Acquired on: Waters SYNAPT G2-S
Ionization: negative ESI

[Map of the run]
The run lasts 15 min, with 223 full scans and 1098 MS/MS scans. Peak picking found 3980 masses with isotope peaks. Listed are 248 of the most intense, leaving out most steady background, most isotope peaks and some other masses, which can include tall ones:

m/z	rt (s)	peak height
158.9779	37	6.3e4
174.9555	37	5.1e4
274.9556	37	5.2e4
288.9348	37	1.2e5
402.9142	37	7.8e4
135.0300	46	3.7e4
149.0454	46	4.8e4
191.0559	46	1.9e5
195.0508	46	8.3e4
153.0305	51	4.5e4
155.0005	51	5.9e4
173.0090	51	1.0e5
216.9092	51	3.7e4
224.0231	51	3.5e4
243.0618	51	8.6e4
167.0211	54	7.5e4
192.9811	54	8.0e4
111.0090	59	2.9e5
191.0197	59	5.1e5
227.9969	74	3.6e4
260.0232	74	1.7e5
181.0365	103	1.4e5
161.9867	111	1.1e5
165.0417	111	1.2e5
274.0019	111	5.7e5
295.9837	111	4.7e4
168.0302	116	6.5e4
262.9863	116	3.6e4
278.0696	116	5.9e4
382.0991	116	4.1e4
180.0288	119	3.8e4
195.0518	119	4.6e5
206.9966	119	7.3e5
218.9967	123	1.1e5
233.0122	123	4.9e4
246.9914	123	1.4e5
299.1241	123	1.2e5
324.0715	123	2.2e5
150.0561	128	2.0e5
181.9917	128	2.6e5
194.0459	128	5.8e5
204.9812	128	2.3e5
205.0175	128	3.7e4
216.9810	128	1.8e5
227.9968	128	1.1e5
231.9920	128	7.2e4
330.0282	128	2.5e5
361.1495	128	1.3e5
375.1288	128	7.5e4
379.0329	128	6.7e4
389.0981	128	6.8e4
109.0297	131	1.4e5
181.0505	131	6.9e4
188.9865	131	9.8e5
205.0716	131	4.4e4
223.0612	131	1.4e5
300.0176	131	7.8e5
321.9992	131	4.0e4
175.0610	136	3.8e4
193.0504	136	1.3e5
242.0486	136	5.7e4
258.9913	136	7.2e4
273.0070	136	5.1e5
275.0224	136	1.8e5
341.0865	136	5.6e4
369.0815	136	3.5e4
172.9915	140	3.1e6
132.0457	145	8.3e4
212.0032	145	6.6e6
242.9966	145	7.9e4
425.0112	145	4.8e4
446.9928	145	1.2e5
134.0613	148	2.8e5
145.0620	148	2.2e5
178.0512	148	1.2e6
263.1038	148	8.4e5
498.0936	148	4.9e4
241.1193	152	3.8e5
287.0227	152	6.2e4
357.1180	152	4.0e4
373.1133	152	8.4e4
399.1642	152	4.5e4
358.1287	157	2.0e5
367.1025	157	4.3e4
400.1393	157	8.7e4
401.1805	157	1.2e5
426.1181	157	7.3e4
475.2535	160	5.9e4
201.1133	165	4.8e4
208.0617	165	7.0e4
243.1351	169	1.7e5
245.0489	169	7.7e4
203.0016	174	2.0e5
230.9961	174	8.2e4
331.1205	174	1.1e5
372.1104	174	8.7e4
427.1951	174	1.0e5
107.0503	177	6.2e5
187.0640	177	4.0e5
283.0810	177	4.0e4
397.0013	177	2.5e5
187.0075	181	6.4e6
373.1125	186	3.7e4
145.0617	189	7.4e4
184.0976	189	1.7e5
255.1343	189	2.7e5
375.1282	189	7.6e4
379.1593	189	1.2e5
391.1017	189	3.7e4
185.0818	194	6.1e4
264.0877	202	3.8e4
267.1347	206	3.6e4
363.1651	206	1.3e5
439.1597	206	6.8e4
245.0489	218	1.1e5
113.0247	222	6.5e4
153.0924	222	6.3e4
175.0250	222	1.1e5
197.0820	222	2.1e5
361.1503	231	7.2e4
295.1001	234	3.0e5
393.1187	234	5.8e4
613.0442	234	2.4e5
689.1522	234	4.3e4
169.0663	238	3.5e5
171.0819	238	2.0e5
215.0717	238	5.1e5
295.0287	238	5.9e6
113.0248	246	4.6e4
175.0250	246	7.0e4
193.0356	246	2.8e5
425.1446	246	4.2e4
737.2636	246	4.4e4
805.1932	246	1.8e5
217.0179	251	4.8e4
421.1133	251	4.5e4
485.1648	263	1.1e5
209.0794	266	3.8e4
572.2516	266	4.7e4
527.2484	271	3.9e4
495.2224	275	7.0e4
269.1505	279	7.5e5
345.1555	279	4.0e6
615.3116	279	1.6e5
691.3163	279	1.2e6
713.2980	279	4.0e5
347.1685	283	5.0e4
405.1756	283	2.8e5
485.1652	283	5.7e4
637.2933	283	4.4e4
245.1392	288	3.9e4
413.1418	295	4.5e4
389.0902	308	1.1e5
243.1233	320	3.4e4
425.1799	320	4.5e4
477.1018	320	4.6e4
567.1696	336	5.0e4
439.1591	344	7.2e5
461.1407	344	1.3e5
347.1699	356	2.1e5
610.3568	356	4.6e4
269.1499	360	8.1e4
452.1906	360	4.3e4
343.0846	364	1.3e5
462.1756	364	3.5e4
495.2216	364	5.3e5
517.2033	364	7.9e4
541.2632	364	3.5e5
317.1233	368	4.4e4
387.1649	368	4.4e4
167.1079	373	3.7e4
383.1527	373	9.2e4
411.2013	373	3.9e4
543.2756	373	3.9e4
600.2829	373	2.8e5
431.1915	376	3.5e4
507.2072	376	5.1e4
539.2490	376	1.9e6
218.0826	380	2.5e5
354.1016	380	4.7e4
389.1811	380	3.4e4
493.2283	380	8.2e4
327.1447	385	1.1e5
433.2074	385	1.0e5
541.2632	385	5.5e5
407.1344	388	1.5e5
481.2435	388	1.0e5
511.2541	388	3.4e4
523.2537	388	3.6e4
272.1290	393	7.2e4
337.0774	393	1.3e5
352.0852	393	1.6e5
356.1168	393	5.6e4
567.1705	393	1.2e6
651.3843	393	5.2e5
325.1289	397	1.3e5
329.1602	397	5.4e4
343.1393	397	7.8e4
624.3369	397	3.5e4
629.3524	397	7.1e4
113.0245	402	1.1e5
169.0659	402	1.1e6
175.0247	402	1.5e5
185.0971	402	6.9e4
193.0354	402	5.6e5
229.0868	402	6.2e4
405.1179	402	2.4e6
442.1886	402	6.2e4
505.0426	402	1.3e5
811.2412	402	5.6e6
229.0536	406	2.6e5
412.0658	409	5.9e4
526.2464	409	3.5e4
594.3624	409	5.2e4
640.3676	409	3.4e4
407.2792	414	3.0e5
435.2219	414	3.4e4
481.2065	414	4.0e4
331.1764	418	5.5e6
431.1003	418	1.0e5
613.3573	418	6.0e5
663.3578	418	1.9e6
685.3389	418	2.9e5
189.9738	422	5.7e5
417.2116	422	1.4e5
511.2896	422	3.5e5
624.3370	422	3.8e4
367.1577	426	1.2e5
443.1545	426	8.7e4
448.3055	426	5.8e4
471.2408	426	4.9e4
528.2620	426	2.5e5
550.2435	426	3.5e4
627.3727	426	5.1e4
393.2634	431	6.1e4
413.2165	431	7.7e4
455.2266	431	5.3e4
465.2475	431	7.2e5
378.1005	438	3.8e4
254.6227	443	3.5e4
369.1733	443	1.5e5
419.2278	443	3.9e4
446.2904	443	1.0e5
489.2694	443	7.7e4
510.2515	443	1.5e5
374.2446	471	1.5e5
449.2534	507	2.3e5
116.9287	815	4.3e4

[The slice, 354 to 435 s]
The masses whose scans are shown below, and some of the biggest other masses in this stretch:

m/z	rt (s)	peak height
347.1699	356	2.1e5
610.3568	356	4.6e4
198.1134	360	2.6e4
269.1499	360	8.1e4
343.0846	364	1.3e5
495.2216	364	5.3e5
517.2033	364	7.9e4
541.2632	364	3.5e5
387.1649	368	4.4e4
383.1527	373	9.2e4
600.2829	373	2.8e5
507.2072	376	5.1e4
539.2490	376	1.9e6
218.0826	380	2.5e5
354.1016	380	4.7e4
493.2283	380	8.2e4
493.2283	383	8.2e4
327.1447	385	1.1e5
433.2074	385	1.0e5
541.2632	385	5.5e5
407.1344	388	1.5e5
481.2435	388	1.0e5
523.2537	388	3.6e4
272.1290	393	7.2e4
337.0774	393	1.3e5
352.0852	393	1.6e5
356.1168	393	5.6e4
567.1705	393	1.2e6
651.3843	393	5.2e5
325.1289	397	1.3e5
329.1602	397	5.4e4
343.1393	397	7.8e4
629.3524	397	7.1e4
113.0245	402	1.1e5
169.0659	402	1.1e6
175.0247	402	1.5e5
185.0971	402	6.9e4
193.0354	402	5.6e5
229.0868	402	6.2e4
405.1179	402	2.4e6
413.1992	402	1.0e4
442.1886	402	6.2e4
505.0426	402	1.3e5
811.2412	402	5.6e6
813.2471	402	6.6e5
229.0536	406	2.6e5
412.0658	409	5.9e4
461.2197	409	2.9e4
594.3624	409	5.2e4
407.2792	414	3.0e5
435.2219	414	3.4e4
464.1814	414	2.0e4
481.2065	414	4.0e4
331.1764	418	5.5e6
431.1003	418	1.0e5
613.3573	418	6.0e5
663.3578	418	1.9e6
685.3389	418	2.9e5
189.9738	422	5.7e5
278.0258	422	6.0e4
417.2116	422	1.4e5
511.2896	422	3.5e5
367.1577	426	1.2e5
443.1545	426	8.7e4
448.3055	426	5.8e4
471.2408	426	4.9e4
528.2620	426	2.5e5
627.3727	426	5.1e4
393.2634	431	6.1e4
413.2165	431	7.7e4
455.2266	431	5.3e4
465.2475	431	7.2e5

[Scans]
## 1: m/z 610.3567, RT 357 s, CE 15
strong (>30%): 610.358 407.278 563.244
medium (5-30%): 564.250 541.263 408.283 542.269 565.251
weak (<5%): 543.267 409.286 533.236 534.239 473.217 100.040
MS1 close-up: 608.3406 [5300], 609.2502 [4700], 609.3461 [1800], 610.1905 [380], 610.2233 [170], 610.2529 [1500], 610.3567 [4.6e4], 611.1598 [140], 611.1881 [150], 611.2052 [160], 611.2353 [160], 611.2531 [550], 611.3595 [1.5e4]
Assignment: Ion formula probably C32H52NO10-. A better scan would help confirm this.

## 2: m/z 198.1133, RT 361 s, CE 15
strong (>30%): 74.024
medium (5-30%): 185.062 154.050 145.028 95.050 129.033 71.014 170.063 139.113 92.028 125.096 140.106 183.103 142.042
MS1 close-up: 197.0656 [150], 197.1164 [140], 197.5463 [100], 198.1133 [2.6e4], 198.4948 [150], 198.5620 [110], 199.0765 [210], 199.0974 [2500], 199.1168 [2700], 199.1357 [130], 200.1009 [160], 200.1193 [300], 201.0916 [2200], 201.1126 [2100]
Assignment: Ion formula probably C10H16NO3-. Estimated probability 0.55.
Assigned peaks:
- 154.050 C7H8NO3- (loss of C3H8)
- 139.113 C9H15O- (loss of CHNO2)
- 95.050 C6H7O- (loss of C4H9NO2)
- 74.024 C2H4NO2- (loss of C8H12O)
- 71.014 C3H3O2- (loss of C7H13NO)

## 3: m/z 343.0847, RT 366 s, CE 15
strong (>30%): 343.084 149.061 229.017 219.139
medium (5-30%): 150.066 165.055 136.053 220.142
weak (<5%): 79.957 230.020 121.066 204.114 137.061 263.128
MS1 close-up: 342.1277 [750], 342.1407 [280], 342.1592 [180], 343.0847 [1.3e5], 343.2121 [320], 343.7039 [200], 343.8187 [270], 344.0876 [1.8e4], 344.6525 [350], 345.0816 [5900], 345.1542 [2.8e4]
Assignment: Tentatively gamma-CEHC sulfate, Cc1c(OS(=O)(=O)O)cc2c(c1C)OC(C)(CCC(=O)O)CC2 (C15H20O7S, [M-H]-). Estimated probability 0.53.
Assigned peaks:
- 343.084 C15H19O7S- (precursor)
- 263.128 C15H19O4- (loss of SO3)
- 229.017 C9H9O5S- (loss of C6H10O2)
- 219.139 C14H19O2- (loss of CO5S)
- 165.055 C9H9O3- (loss of C6H10O4S)
- 149.061 C9H9O2- (loss of C6H10O5S)
- 137.061 C8H9O2-
- 121.066 C8H9O-
Ranked candidates for C15H20O7S [M-H]-:
- gamma-CEHC sulfate, Cc1c(OS(=O)(=O)O)cc2c(c1C)OC(C)(CCC(=O)O)CC2 (53%)
- other (47%)

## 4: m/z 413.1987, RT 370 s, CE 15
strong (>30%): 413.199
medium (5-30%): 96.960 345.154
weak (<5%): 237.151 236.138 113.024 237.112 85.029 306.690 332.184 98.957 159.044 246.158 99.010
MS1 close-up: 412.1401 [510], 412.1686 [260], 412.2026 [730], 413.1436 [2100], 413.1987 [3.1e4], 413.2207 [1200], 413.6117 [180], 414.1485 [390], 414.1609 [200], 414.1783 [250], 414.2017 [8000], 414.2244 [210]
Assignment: Ion formula probably C21H31O8-. What was isolated is the M+2 isotope of that ion. Estimated probability 0.57.

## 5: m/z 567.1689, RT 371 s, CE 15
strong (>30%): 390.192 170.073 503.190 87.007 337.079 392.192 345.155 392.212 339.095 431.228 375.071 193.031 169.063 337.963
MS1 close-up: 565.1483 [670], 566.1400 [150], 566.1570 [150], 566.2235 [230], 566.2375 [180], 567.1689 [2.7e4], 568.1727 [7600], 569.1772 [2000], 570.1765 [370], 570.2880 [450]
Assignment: Ion C24H30F3O12-, likely [M+CF3COO]- of C22H30O10; structure open. This ion alone may not settle the call. Estimated probability 0.75.
Assigned peaks:
- 87.007 CH2F3O-

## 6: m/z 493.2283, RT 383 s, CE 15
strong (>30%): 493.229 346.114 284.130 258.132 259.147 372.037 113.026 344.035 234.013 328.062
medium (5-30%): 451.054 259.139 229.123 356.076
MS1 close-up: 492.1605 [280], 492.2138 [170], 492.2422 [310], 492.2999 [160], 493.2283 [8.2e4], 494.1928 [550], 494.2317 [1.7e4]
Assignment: Ion formula probably C22H37O12-. This ion alone may not settle the call. Much of the strong signal is not assigned to this ion.

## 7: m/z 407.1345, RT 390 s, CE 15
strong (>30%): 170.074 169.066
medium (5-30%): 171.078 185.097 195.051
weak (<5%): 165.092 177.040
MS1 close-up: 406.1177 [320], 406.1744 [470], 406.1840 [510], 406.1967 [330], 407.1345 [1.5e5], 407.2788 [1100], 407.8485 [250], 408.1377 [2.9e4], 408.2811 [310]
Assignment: Tentative formulas, best first: C14H24N4O8P-, score 0.08. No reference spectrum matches.

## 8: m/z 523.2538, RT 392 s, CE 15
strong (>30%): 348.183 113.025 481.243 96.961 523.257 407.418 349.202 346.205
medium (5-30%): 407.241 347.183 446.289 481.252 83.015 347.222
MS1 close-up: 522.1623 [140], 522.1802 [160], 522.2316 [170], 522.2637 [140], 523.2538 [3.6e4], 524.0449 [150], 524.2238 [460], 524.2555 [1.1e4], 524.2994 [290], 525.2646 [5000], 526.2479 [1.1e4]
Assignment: Ion formula probably C27H39O10-.

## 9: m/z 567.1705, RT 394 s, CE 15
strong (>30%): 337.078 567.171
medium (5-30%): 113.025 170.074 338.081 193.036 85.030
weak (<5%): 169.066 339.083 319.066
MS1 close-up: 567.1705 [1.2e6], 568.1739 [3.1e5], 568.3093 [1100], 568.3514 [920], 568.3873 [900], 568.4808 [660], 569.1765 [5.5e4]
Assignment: Ion formula probably C26H31O14-. Estimated probability 0.69.
Assigned peaks:
- 567.171 C26H31O14- (precursor)
- 337.078 C12H17O11-
- 193.036 C6H9O7-
- 169.066 C12H9O-
- 113.025 C5H5O3-
- 85.030 C4H5O2-

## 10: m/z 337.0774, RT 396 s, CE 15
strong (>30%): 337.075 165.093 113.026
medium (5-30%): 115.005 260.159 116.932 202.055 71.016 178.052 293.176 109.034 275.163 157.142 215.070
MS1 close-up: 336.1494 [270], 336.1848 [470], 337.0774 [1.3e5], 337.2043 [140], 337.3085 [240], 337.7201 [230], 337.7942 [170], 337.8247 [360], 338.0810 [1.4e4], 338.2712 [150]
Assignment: This mass peaks at the same time as that of scan 5, whose fragments include this mass, so it may be a piece formed before the scan. From this scan alone: Ion formula probably C12H17O11-.

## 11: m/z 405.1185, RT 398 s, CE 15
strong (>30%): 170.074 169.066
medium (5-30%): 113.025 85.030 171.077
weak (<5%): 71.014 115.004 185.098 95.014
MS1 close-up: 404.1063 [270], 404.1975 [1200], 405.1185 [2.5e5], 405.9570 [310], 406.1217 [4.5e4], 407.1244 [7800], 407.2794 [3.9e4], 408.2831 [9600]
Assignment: Tentative formulas, best first: C14H22N4O8P-, score 0.19. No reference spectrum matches.

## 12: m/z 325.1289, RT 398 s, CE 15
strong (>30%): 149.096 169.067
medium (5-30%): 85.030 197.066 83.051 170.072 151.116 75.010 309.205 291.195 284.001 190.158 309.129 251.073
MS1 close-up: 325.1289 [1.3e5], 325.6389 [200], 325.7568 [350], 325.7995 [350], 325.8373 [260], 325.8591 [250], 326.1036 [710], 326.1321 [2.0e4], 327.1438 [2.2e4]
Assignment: Ion formula probably C16H21O7-. Estimated probability 0.81.
Assigned peaks:
- 197.066 C6H13O7- (loss of C10H8)
- 169.067 C12H9O-
- 149.096 C10H13O- (loss of C6H8O6)
- 85.030 C4H5O2-
- 83.051 C5H7O-
- 75.010 C2H3O3-

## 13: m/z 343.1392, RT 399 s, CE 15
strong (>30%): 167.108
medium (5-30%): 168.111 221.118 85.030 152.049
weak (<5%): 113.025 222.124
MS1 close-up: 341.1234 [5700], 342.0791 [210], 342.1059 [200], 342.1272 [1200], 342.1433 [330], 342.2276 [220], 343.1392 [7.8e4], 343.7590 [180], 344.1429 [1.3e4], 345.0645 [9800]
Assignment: Ion C16H23O8-, likely [M-H]- of C16H24O8; structure open. A better scan would help confirm this. Estimated probability 0.72.
Assigned peaks:
- 221.118 C13H17O3- (loss of C3H6O5)
- 167.108 C10H15O2- (loss of C6H8O6)
- 113.025 C5H5O3-
- 85.030 C4H5O2-

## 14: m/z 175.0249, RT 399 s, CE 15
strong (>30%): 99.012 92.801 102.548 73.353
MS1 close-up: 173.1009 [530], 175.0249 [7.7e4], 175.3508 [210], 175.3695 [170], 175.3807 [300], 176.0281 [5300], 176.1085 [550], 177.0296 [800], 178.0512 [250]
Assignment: Ion formula C6H7O6-; adduct and structure open. This ion alone may not settle the call. Much of the strong signal is not assigned to this ion.

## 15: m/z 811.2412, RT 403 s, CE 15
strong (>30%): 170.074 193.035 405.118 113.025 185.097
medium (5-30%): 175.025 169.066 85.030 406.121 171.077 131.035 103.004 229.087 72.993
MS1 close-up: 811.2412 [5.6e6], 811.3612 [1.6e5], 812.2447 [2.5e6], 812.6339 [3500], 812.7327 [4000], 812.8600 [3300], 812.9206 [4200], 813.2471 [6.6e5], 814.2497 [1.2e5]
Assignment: Possibly a dimer of the ion at 405.118. No confident formula. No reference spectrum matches.

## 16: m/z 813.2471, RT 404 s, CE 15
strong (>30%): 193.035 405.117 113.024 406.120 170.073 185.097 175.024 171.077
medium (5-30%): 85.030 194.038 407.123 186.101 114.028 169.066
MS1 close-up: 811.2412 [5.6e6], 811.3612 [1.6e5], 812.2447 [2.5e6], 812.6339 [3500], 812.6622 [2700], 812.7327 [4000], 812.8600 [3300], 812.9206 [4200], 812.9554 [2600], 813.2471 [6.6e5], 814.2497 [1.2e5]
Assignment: Possibly a dimer of the ion at 406.120. No confident formula. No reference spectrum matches.

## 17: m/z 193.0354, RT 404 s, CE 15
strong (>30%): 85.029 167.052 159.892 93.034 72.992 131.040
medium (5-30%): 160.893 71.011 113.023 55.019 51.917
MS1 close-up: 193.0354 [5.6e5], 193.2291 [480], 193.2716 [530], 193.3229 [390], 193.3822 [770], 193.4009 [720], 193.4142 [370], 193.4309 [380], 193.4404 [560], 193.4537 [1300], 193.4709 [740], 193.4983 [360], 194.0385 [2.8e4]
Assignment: Ion formula C6H9O7-; adduct and structure open. Much of the strong signal is not assigned to this ion.

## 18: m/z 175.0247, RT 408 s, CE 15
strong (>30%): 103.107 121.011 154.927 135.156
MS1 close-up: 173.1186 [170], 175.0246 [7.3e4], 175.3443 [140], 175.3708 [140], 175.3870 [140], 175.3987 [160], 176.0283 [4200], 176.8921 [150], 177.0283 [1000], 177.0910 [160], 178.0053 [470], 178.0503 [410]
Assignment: Ion formula C6H7O6-; adduct and structure open. This ion alone may not settle the call. Much of the strong signal is not assigned to this ion.

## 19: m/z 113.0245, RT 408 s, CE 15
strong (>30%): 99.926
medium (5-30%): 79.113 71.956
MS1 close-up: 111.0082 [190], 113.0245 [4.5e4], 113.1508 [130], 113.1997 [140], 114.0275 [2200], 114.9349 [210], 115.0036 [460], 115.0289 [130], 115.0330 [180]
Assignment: Ion formula probably C5H5O3-. Much of the strong signal is not assigned to this ion.

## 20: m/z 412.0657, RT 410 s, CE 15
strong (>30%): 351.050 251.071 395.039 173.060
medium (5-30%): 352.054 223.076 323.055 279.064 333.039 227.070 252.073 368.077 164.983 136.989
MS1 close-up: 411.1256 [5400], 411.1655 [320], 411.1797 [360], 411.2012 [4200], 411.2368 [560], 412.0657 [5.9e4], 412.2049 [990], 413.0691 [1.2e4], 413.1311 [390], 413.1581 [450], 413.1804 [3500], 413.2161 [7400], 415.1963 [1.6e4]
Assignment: Precursor loses NH3 to 395.039. Tentative formulas, best first: C13H19NO12P-, score 0.20. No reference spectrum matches.

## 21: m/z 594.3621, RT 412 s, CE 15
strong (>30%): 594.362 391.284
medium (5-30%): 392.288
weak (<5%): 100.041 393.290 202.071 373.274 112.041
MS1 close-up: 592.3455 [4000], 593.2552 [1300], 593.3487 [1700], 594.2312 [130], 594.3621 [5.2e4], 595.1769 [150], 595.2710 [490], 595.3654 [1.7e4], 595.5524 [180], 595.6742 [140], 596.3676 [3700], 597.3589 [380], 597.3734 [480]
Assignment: Ion C32H52NO9-, likely [M-H]- of C32H53NO9; structure open. Estimated probability 0.99. Class: Steroids and steroid derivatives.
Assigned peaks:
- 594.362 C32H52NO9- (precursor)
- 391.284 C24H39O4-
- 202.071 C8H12NO5-
- 100.041 C4H6NO2-
Ranked candidates for C32H53NO9 [M-H]-:
- CC(=O)NC1C(OC2CCC3(C)C(CCC4C3CC(O)C3(C)C(C(C)CCC(=O)O)CCC43)C2)OC(CO)C(O)C1O (16%)
- CC(=O)NC1C(OC2CC3C4CCC(C(C)CCC(=O)O)C4(C)CCC3C3(C)CCC(O)CC23)OC(CO)C(O)C1O (12%)
- CC(=O)NC1C(OC2CCC3(C)C(C2)CC(O)C2C3CCC3(C)C(C(C)CCC(=O)O)CCC23)OC(CO)C(O)C1O (9%)
- CC(=O)NC1C(OC2CC3CC(O)CCC3(C)C3CCC4(C)C(C(C)CCC(=O)O)CCC4C23)OC(CO)C(O)C1O (9%)
- other (54%)

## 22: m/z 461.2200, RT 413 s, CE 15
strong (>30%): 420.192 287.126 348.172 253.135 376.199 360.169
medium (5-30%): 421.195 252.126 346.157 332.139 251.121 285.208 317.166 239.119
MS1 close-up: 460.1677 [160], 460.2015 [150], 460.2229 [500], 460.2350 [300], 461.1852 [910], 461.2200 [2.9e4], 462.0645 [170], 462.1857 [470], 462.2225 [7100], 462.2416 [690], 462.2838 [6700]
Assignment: Ion formula probably C25H33O8-. A better scan would help confirm this. Much of the strong signal is not assigned to this ion.

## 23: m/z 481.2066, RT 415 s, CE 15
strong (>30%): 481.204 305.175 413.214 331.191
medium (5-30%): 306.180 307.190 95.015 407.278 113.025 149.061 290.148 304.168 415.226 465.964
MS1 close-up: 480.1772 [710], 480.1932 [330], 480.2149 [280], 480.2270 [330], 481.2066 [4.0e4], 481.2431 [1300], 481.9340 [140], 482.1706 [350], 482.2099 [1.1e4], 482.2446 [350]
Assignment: Ion formula probably C24H33O10-. Estimated probability 0.59.
Assigned peaks:
- 481.204 C24H33O10- (precursor)
- 331.191 C20H27O4- (loss of C4H6O6)
- 307.190 C18H27O4- (loss of C6H6O6)
- 305.175 C18H25O4- (loss of C6H8O6)
- 149.061 C9H9O2-
- 113.025 C5H5O3-
- 95.015 C5H3O2-

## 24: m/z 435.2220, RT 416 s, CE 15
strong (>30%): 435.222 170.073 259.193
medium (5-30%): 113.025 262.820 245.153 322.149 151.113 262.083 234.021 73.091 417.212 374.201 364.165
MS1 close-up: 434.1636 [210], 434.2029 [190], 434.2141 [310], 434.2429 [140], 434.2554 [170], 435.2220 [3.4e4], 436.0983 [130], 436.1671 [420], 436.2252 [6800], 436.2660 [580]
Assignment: Ion formula probably C20H35O10-. This ion alone may not settle the call.

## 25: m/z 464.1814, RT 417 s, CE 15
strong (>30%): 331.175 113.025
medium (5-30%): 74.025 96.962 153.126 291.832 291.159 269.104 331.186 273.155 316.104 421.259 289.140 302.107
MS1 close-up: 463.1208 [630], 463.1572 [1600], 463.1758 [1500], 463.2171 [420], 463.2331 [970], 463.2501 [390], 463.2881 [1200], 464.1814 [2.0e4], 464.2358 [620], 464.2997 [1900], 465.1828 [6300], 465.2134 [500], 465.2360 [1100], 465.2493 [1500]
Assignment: No confident formula. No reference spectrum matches.

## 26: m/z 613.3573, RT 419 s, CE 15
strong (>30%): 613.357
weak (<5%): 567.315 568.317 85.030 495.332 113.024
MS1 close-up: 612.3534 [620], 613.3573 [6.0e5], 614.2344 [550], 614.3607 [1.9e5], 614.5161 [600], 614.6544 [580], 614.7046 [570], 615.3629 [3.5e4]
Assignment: Precursor loses C2H6O to 567.315. No confident formula. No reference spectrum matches.

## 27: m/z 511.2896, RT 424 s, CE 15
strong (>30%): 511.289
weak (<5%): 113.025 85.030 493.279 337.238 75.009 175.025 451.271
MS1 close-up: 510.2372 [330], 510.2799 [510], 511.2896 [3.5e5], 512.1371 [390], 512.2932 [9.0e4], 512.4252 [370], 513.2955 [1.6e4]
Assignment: Ion formula probably C27H43O9-. This ion alone may not settle the call. Estimated probability 0.70.
Assigned peaks:
- 511.289 C27H43O9- (precursor)
- 493.279 C27H41O8- (loss of H2O)
- 451.271 C25H39O7- (loss of C2H4O2)
- 337.238 C20H33O4- (loss of C7H10O5)
- 175.025 C6H7O6-
- 113.025 C5H5O3-
- 85.030 C4H5O2-
- 75.009 C2H3O3-

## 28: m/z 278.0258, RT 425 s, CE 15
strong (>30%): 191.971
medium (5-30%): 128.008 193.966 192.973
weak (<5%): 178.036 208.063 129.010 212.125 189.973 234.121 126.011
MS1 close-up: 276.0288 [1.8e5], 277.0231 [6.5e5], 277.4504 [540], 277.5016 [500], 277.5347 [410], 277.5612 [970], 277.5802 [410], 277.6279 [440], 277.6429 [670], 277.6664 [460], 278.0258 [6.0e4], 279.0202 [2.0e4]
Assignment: Reads as inorganic or metal-containing ion. Estimated probability 0.80.

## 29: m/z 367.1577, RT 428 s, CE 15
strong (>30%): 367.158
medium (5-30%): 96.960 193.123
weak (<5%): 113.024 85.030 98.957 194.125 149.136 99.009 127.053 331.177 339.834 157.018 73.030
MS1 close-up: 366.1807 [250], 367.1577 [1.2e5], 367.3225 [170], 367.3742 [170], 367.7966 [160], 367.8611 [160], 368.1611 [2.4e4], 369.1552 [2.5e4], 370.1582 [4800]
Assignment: Tentatively dehydroepiandrosterone sulfate, CC12CCC3C(CC=C4CC(OS(=O)(=O)O)CCC43C)C1CCC2=O (C19H28O5S, [M-H]-). Estimated probability 0.63. Class: Steroids and steroid derivatives.
Assigned peaks:
- 367.158 C19H27O5S- (precursor)
- 193.123 C12H17O2- (loss of C7H10O3S)
- 113.024 C5H5O3-
- 96.960 HO4S-
- 85.030 C4H5O2-
Ranked candidates for C19H28O5S [M-H]-:
- dehydroepiandrosterone sulfate, CC12CCC3C(CC=C4CC(OS(=O)(=O)O)CCC43C)C1CCC2=O (63%)
- CC1CC2C(CC=C3CC(OS(=O)(=O)O)CCC32C)C2CCC(=O)C12 (6%)
- other (31%)

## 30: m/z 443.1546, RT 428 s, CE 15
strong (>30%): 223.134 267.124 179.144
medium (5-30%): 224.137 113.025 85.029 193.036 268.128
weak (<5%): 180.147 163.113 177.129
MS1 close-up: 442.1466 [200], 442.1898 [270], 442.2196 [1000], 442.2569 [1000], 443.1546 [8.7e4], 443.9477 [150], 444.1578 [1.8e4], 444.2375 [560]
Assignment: Ion formula probably C20H27O11-. Estimated probability 0.59.
Assigned peaks:
- 267.124 C14H19O5- (loss of C6H8O6)
- 223.134 C13H19O3-
- 193.036 C6H9O7-
- 179.144 C12H19O-
- 113.025 C5H5O3-
- 85.029 C4H5O2-
Ranked candidates for C20H28O11 [M-H]-:
- CC12CCC(C(=O)OC3OC(C(=O)O)C(O)C(O)C3O)C(CCC(=O)O)C1CCC2=O (38%)
- other (62%)

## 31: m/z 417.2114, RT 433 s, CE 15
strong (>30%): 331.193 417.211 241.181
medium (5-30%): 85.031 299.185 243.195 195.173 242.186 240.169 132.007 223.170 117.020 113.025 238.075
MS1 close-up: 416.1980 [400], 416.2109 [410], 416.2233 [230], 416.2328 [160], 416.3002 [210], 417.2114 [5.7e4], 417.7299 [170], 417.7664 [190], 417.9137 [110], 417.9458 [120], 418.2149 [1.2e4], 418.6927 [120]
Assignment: Ion formula C20H33O9-; adduct and structure open. A better scan would help confirm this.

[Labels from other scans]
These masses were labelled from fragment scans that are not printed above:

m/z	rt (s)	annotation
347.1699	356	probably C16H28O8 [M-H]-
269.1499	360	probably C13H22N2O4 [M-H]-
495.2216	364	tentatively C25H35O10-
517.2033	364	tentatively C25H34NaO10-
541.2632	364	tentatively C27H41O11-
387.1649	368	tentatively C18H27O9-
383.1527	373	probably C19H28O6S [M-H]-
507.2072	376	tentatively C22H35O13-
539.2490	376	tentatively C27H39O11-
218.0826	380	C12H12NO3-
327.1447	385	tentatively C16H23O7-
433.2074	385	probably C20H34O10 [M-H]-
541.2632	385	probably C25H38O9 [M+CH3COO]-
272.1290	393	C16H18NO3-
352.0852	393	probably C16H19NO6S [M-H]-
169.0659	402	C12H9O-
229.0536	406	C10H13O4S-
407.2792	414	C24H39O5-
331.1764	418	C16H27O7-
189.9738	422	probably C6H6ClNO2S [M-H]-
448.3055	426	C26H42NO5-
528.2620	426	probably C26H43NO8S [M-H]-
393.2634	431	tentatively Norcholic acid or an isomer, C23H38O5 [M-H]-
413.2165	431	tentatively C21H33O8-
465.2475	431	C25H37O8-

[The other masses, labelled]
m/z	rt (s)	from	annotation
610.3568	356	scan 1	tentatively C32H52NO10-
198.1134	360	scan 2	tentatively C10H16NO3-
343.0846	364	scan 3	tentatively gamma-CEHC sulfate, C15H20O7S [M-H]-
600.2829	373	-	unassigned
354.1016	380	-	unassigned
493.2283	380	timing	probably [M+CH3COO]- of the molecule that gives 433.2074 (C20H34O10)
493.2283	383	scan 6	tentatively C22H37O12- (the spectrum may be mixed)
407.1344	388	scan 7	unassigned
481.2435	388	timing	probably [M-H]- of the molecule that gives 541.2632 (C25H38O9)
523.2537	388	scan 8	tentatively C27H39O10-
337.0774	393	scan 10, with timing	C12H17O11-, probably an in-source fragment of the molecule that gives 567.1705 (C22H30O10)
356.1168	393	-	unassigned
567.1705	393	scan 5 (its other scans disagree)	probably C22H30O10 [M+CF3COO]-
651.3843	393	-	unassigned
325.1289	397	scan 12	tentatively C16H21O7-
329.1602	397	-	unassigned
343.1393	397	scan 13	probably C16H24O8 [M-H]-
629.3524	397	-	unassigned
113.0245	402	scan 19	tentatively C5H5O3- (the spectrum may be mixed)
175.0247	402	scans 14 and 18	probably C6H7O6- (the spectrum may be mixed)
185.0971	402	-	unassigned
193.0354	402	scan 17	probably C6H9O7- (the spectrum may be mixed)
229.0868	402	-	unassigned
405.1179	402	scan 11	unassigned
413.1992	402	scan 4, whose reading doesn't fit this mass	unassigned
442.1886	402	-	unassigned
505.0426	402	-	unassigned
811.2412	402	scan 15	unassigned
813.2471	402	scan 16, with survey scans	probably an isotope peak of 811.2412
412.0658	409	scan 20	unassigned
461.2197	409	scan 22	tentatively C25H33O8- (the spectrum may be mixed)
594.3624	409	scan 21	probably C32H53NO9 [M-H]-
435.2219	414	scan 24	tentatively C20H35O10-
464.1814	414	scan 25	unassigned
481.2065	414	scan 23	tentatively C24H33O10-
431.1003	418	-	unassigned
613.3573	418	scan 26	unassigned
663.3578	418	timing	probably [2M-H]- of the molecule that gives 331.1764 (C16H28O7)
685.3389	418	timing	probably [2M+Na-2H]- of the molecule that gives 331.1764 (C16H28O7)
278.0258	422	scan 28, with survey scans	probably an isotope peak of 275.0262
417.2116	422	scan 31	probably C20H33O9-
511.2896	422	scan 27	tentatively C27H43O9-
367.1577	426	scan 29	tentatively dehydroepiandrosterone sulfate, C19H28O5S [M-H]-
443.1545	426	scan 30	tentatively C20H27O11-
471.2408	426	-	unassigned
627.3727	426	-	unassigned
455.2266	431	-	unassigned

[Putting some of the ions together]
- At 385 s, 2 masses probably come from one molecule, C25H38O9: 541.2632 [M+CH3COO]- and 481.2435 [M-H]-.
- At 385 s, 2 masses probably come from one molecule, C20H34O10: 433.2074 [M-H]- and 493.2283 [M+CH3COO]-.
- At 393 s, 2 masses probably come from one molecule, C22H30O10: 567.1705 [M+CF3COO]- and 337.0774 fragment.
- At 418 s, 3 masses probably come from one molecule, C16H28O7: 331.1764 [M-H]-, 663.3578 [2M-H]- and 685.3389 [2M+Na-2H]-.